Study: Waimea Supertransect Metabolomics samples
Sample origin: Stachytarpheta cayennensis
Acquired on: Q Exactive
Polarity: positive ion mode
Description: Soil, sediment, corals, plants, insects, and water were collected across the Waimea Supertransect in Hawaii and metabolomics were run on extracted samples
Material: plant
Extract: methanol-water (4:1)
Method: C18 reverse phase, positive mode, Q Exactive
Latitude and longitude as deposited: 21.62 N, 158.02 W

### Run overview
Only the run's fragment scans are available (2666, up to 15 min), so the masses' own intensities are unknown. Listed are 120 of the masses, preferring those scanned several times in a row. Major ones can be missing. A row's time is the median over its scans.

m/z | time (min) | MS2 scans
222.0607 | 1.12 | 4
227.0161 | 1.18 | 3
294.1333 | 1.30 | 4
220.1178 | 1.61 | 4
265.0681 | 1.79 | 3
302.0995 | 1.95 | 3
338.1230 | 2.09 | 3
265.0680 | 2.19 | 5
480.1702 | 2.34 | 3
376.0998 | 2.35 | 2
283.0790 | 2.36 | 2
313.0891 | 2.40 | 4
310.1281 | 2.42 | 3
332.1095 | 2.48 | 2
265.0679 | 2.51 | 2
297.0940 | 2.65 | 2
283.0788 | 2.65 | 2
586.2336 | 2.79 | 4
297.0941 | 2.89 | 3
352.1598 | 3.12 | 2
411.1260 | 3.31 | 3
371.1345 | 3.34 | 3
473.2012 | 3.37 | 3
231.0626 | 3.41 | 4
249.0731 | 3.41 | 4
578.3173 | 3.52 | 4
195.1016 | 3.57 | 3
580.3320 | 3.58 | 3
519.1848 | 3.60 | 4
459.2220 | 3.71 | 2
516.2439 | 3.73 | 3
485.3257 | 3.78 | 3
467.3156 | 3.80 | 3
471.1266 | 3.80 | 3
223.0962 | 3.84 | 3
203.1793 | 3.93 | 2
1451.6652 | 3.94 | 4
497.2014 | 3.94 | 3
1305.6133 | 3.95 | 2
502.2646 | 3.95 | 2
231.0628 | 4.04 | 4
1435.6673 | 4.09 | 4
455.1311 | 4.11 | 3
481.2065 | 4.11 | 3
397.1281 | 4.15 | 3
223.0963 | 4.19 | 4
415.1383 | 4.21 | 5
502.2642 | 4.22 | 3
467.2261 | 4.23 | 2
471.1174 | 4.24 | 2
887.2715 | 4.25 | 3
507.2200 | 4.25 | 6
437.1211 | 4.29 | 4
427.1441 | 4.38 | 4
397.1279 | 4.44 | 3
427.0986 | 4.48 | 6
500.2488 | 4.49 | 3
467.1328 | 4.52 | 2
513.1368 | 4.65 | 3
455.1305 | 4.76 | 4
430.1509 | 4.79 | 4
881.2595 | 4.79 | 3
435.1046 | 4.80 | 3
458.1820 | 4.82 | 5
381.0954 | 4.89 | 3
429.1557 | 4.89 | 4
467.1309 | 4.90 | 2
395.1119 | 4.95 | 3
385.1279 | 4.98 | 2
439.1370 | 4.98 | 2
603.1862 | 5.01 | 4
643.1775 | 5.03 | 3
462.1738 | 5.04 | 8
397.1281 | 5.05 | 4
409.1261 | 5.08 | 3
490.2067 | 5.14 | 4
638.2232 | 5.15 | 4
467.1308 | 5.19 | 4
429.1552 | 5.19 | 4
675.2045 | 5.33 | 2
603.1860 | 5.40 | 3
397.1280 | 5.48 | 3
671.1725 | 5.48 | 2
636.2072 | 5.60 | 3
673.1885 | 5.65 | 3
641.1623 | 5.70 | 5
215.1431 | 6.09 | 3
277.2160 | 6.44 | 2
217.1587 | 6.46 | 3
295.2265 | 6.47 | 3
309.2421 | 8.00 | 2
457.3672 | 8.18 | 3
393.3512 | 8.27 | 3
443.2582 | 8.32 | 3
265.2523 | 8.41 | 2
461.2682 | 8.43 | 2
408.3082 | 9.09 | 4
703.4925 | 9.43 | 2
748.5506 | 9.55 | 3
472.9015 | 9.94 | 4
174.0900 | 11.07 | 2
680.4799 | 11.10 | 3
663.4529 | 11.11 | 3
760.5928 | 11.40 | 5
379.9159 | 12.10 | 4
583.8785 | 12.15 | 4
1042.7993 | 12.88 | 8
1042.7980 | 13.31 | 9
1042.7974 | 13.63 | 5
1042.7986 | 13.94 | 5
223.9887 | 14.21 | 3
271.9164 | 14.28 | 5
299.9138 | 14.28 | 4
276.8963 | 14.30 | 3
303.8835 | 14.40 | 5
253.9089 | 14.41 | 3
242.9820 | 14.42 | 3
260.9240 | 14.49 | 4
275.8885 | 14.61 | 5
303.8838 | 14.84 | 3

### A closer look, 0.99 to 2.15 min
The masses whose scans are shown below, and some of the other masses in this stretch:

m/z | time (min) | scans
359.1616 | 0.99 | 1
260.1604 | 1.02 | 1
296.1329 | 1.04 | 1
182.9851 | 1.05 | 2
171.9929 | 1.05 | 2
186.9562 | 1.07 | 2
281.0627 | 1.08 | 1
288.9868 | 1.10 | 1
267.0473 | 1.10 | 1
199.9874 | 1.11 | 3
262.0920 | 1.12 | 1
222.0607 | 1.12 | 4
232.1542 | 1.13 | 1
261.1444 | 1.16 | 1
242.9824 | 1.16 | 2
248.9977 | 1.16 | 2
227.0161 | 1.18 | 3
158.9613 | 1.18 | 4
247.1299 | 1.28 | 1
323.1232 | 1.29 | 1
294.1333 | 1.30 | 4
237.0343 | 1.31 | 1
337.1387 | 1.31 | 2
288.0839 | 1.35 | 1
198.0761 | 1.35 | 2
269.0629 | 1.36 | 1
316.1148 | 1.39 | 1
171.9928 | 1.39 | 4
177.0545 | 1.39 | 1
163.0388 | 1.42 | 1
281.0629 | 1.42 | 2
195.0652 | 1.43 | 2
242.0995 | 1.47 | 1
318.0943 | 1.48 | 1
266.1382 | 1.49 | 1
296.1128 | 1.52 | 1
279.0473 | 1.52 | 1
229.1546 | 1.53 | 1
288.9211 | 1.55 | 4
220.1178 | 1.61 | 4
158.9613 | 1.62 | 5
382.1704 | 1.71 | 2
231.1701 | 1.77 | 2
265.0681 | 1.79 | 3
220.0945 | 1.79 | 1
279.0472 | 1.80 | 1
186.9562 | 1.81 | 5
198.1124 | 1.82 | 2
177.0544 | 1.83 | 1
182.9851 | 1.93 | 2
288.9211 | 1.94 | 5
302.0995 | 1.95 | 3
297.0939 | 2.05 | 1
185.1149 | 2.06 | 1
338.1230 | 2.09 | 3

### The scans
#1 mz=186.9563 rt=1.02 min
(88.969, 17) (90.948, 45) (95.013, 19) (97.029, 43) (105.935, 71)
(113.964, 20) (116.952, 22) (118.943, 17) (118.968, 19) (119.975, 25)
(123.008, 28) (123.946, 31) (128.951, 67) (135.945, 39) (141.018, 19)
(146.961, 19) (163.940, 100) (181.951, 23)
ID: Likely inorganic or metal-containing ion. Confidence 0.80.

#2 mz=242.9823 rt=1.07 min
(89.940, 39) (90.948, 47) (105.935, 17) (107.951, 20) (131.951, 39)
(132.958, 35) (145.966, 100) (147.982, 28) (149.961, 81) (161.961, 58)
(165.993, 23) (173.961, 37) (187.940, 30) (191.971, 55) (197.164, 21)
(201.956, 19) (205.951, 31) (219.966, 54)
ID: Likely inorganic or metal-containing ion. Confidence 0.80.

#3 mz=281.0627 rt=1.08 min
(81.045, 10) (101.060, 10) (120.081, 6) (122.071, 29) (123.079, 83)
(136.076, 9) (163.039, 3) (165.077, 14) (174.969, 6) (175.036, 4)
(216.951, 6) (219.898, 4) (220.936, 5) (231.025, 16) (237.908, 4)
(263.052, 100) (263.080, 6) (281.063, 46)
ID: Ion formula C11H14NaO7+; adduct and structure open. A better scan would help confirm this.

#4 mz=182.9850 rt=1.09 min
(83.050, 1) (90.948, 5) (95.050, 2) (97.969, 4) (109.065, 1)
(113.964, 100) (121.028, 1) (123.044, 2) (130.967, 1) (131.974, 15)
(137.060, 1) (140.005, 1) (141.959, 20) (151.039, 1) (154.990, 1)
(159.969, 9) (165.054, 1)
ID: Likely inorganic or metal-containing ion. Confidence 0.80.

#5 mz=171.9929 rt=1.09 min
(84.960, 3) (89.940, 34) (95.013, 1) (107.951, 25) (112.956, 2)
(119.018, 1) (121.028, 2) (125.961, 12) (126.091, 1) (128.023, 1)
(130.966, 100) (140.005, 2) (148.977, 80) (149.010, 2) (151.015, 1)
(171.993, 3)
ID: Likely inorganic or metal-containing ion. Confidence 0.80.

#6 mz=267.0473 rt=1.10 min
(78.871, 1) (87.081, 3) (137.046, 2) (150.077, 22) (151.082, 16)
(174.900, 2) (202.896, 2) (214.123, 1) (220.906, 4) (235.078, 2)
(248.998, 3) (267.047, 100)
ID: Ion formula C10H12NaO7+; adduct and structure open. This ion alone may not settle the call.

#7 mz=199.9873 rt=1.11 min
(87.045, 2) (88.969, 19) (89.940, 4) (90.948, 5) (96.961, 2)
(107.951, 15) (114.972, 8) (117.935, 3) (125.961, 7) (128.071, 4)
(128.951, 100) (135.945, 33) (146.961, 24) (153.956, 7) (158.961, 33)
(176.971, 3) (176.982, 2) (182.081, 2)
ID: Likely inorganic or metal-containing ion. Confidence 0.80.

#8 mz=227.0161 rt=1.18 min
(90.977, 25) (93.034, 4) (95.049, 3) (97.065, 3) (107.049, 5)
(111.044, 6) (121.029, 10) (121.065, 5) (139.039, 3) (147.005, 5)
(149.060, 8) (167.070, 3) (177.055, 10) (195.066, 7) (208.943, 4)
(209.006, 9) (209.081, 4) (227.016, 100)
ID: Best ion formula, uncertain: C7H8NaO7+.

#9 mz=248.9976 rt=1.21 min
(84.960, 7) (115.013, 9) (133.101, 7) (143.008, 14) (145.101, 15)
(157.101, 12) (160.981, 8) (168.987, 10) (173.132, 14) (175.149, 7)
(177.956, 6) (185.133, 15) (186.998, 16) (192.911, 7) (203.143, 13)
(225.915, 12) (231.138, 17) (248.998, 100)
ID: Likely inorganic or metal-containing ion. A better scan would help confirm this. Confidence 0.77.

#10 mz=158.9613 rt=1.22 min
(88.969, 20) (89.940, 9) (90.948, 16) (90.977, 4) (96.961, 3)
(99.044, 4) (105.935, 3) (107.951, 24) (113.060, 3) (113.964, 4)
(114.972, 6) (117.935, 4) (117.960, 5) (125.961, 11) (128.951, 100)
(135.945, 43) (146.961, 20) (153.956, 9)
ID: Likely salt cluster ion. Confidence 0.80.

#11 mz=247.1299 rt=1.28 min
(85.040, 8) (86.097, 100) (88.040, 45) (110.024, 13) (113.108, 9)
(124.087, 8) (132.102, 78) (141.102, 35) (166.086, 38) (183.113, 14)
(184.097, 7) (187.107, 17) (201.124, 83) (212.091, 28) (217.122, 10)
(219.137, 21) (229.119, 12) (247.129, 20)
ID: Tentatively aspartylleucine, CC(C)CC(NC(=O)C(N)CC(=O)O)C(=O)O or a related isomer (C10H18N2O5, [M+H]+). Confidence 0.65.
Fragment ions:
m/z 85.040 C3H5N2O+ (C7H14O4 lost)
m/z 86.097 C5H12N+ (C5H7NO5 lost)
m/z 88.040 C3H6NO2+ (C7H13NO3 lost)
m/z 110.024 C5H4NO2+
m/z 113.108 C6H13N2+ (C4H6O5 lost)
m/z 132.102 C6H14NO2+ (C4H5NO3 lost)
m/z 141.102 C7H13N2O+ (C3H6O4 lost)
m/z 166.086 C9H12NO2+
m/z 183.113 C9H15N2O2+ (CH2O2 + H2O lost)
m/z 184.097 C9H14NO3+ (CH5NO2 lost)
m/z 187.107 C8H15N2O3+ (C2H4O2 lost)
m/z 201.124 C9H17N2O3+ (CH2O2 lost)
m/z 212.091 C10H14NO4+ (H2O + NH3 lost)
m/z 229.119 C10H17N2O4+ (H2O lost)
m/z 247.129 C10H19N2O5+ (precursor)

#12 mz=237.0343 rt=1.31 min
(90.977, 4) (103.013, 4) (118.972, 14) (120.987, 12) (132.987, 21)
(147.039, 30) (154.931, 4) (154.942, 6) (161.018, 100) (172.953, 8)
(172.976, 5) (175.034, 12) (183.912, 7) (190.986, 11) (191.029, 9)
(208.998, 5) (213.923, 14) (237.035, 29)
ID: Likely inorganic or metal-containing ion. Confidence 0.80.

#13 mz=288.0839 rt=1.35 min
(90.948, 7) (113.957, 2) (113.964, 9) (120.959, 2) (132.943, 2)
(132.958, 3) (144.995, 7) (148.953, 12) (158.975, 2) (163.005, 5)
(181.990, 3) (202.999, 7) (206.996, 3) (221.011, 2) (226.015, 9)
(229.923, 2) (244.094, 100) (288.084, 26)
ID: Best ion formula, uncertain: C13H15NNaO5+. This ion alone may not settle the call. Confidence 0.74.
Fragment ions:
m/z 244.094 C12H15NNaO3+ (CO2 lost)
m/z 288.084 C13H15NNaO5+ (precursor)

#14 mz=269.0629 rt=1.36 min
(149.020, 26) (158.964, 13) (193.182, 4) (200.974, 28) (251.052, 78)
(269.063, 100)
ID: Ion C10H14NaO7+, likely [M+Na]+ of C10H14O7; structure open. Confidence 0.78.
Possible structures for C10H14O7 [M+Na]+ (probability):
1-(furan-2-yl)-2,3,4,5,6-pentahydroxyhexan-1-one, O=C(c1ccco1)C(O)C(O)C(O)C(O)CO 0.21
something else 0.79
Fragment ions:
m/z 149.020 C6H6NaO3+ (C4H8O4 lost)
m/z 251.052 C10H12NaO6+ (H2O lost)
m/z 269.063 C10H14NaO7+ (precursor)

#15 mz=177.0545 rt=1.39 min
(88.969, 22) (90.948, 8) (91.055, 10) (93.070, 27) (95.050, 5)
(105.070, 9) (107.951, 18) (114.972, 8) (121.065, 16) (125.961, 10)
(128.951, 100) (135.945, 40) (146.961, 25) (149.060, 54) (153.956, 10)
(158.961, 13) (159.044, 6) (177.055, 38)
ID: Best ion formula, uncertain: C10H9O3+. Much of the strong signal is not assigned to this ion.

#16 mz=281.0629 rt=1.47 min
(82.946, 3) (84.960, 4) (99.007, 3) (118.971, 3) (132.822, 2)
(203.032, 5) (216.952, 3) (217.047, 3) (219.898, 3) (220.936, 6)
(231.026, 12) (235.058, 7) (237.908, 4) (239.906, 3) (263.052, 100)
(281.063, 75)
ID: Ion C11H14NaO7+, likely [M+Na]+ of C11H14O7; structure open. Confidence 0.89.
Fragment ions:
m/z 203.032 C9H8NaO4+ (C2H6O3 lost)
m/z 235.058 C10H12NaO5+ (CH2O2 lost)
m/z 263.052 C11H12NaO6+ (H2O lost)
m/z 281.063 C11H14NaO7+ (precursor)

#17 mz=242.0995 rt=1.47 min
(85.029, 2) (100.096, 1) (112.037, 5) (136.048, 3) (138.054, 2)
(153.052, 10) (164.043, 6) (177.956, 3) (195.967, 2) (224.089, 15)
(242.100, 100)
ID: Likely pantothenic acid, CC(C)(CO)C(O)C(=O)NCCC(=O)O (C9H17NO5, [M+Na]+). Confidence 0.80.
Possible structures for C9H17NO5 [M+Na]+ (probability):
pantothenic acid, CC(C)(CO)C(O)C(=O)NCCC(=O)O 0.80
something else 0.20
Fragment ions:
m/z 85.029 C4H5O2+ (C5H12NNaO3 lost)
m/z 112.037 C3H7NNaO2+ (C6H10O3 lost)
m/z 138.054 C7H8NO2+
m/z 153.052 C6H10NaO3+ (C3H7NO2 lost)
m/z 224.089 C9H15NNaO4+ (H2O lost)
m/z 242.100 C9H17NNaO5+ (precursor)

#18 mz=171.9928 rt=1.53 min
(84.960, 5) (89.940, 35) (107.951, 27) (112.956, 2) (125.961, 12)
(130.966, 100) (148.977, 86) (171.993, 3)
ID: Likely inorganic or metal-containing ion. Confidence 0.80.

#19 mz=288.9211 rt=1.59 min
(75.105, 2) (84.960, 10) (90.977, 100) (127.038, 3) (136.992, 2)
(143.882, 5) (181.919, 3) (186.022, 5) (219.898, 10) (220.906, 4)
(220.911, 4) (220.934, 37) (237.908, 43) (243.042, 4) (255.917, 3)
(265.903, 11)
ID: Likely inorganic or metal-containing ion. Confidence 0.80.

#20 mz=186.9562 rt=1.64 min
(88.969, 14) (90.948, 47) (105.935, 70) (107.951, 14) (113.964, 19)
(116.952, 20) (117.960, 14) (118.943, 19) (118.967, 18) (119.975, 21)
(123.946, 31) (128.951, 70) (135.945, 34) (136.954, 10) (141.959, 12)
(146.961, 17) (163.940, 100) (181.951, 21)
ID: Likely inorganic or metal-containing ion. Confidence 0.80.

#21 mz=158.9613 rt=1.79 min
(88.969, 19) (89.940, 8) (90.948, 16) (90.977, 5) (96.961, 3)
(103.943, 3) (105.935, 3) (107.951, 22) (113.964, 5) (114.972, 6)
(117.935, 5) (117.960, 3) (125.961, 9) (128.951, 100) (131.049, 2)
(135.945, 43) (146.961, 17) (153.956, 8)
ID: Likely salt cluster ion. Confidence 0.80.

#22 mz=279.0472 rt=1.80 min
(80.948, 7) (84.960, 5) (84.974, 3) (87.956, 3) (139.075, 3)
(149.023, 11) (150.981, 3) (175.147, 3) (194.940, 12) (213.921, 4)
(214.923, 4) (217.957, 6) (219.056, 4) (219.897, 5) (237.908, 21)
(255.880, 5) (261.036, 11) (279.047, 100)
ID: Likely inorganic or metal-containing ion. Confidence 0.80.

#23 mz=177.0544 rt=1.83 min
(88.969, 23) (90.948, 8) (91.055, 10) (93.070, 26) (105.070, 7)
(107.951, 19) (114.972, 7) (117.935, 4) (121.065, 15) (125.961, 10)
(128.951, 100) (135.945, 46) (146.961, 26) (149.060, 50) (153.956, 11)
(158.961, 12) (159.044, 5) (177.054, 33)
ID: Best ion formula, uncertain: C10H9O3+. Much of the strong signal is not assigned to this ion.

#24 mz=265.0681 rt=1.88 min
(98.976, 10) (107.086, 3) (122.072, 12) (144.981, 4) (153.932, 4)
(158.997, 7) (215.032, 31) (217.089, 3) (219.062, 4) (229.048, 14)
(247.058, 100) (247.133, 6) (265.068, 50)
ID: Best ion formula, uncertain: C11H14NaO6+. Confidence 0.68.
Possible structures for C11H14O6 [M+Na]+ (probability):
COC(=O)C1=COC(O)C2C(CO)=CCC12O (in silico) 0.11
COC(=O)C1=COC(O)=C2C(C)(O)CCC12O 0.06
COC(=O)C1=COC(O)C2C(C)=CC(O)C12O 0.06
COC(=O)C1=COC(O)C2C1C=CC2(O)CO 0.05
something else 0.72
Fragment ions:
m/z 247.058 C11H12NaO5+ (H2O lost)
m/z 265.068 C11H14NaO6+ (precursor)

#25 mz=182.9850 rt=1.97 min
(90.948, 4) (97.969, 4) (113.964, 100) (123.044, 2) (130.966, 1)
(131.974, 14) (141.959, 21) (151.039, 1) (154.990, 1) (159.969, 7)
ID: Likely inorganic or metal-containing ion. Confidence 0.80.

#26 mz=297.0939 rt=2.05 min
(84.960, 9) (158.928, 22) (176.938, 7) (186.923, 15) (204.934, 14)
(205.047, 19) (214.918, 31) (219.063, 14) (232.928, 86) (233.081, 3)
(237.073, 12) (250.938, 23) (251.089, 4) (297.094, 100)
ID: Ion C12H18NaO7+, likely [M+Na]+ of C12H18O7; structure open. Much of the strong signal is not assigned to this ion.

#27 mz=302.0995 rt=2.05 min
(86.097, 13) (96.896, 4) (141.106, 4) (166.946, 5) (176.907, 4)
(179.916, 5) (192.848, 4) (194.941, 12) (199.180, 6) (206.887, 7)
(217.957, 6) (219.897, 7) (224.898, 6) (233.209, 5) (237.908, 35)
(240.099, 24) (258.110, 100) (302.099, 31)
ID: Ion C14H17NNaO5+, likely [M+Na]+ of C14H17NO5; structure open. Confidence 0.70.
Fragment ions:
m/z 86.097 C5H12N+
m/z 240.099 C13H15NNaO2+ (CH2O3 lost)
m/z 258.110 C13H17NNaO3+ (CO2 lost)
m/z 302.099 C14H17NNaO5+ (precursor)

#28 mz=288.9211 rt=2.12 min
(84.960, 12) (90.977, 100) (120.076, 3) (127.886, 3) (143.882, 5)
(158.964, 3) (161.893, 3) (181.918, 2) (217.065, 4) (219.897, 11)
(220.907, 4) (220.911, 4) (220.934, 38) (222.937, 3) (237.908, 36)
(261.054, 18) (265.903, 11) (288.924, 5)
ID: Likely inorganic or metal-containing ion. Confidence 0.80.

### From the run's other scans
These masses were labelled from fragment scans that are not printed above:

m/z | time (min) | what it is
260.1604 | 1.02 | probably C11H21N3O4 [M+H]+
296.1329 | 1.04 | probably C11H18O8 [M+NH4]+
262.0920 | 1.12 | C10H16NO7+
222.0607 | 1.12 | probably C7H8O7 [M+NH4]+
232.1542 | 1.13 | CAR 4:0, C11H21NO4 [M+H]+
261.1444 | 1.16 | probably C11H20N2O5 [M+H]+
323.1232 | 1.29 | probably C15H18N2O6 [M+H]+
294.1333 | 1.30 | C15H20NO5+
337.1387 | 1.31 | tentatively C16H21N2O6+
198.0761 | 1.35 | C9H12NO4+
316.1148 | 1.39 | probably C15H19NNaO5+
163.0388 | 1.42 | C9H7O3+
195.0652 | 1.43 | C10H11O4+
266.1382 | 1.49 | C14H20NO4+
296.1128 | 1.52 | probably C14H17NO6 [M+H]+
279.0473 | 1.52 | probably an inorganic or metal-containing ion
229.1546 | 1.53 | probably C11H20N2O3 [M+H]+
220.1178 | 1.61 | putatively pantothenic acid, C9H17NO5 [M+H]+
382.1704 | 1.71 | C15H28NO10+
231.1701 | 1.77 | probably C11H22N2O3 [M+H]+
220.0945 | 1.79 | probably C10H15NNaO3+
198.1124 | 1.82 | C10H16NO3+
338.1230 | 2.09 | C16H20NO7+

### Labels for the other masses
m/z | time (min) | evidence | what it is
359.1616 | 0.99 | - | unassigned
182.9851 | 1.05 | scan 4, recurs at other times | probably an inorganic or metal-containing ion (perhaps background, or a peak's tail)
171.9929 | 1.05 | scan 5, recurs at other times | probably an inorganic or metal-containing ion (perhaps background, or a peak's tail)
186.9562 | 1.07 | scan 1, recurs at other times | probably an inorganic or metal-containing ion (perhaps background, or a peak's tail)
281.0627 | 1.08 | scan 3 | probably C11H14NaO7+
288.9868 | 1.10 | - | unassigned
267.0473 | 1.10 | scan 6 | probably C10H12NaO7+
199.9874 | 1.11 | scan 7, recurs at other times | probably an inorganic or metal-containing ion (perhaps background, or a peak's tail)
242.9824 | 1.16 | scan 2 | probably an inorganic or metal-containing ion
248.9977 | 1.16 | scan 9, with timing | probably [M+2Na-H]+ of the molecule that gives 222.0607 (C7H8O7)
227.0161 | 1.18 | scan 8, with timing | probably [M+Na]+ of the molecule that gives 222.0607 (C7H8O7)
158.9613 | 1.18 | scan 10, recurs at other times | probably a salt cluster ion (perhaps background, or a peak's tail)
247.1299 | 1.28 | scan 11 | tentatively aspartylleucine or an isomer, C10H18N2O5 [M+H]+
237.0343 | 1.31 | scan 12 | probably an inorganic or metal-containing ion
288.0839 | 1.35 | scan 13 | tentatively C13H15NNaO5+
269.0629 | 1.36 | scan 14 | probably C10H14O7 [M+Na]+
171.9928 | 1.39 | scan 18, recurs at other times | probably an inorganic or metal-containing ion (perhaps background, or a peak's tail)
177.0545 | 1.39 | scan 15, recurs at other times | tentatively C10H9O3+ (the spectrum may be mixed) (perhaps background, or a peak's tail)
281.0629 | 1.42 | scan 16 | probably C11H14O7 [M+Na]+
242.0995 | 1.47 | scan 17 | likely pantothenic acid, C9H17NO5 [M+Na]+
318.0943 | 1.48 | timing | probably [M+Na]+ of the molecule that gives 296.1128 (C14H17NO6)
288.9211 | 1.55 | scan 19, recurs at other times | probably an inorganic or metal-containing ion (perhaps background, or a peak's tail)
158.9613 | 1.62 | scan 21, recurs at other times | probably a salt cluster ion (perhaps background, or a peak's tail)
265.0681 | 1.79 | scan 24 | tentatively C11H14NaO6+
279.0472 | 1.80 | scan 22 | probably an inorganic or metal-containing ion
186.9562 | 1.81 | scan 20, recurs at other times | probably an inorganic or metal-containing ion (perhaps background, or a peak's tail)
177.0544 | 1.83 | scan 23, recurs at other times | tentatively C10H9O3+ (the spectrum may be mixed) (perhaps background, or a peak's tail)
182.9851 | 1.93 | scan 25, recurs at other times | probably an inorganic or metal-containing ion (perhaps background, or a peak's tail)
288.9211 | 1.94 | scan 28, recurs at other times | probably an inorganic or metal-containing ion (perhaps background, or a peak's tail)
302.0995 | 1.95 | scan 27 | probably C14H17NO5 [M+Na]+
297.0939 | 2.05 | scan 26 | probably C12H18O7 [M+Na]+ (the spectrum may be mixed)
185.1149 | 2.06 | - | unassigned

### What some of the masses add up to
- At 1.12 min, 3 masses probably come from one molecule, C7H8O7: 222.0607 [M+NH4]+, 227.0161 [M+Na]+ and 248.9977 [M+2Na-H]+.
- At 1.52 min, 2 masses probably come from one molecule, C14H17NO6: 296.1128 [M+H]+ and 318.0943 [M+Na]+.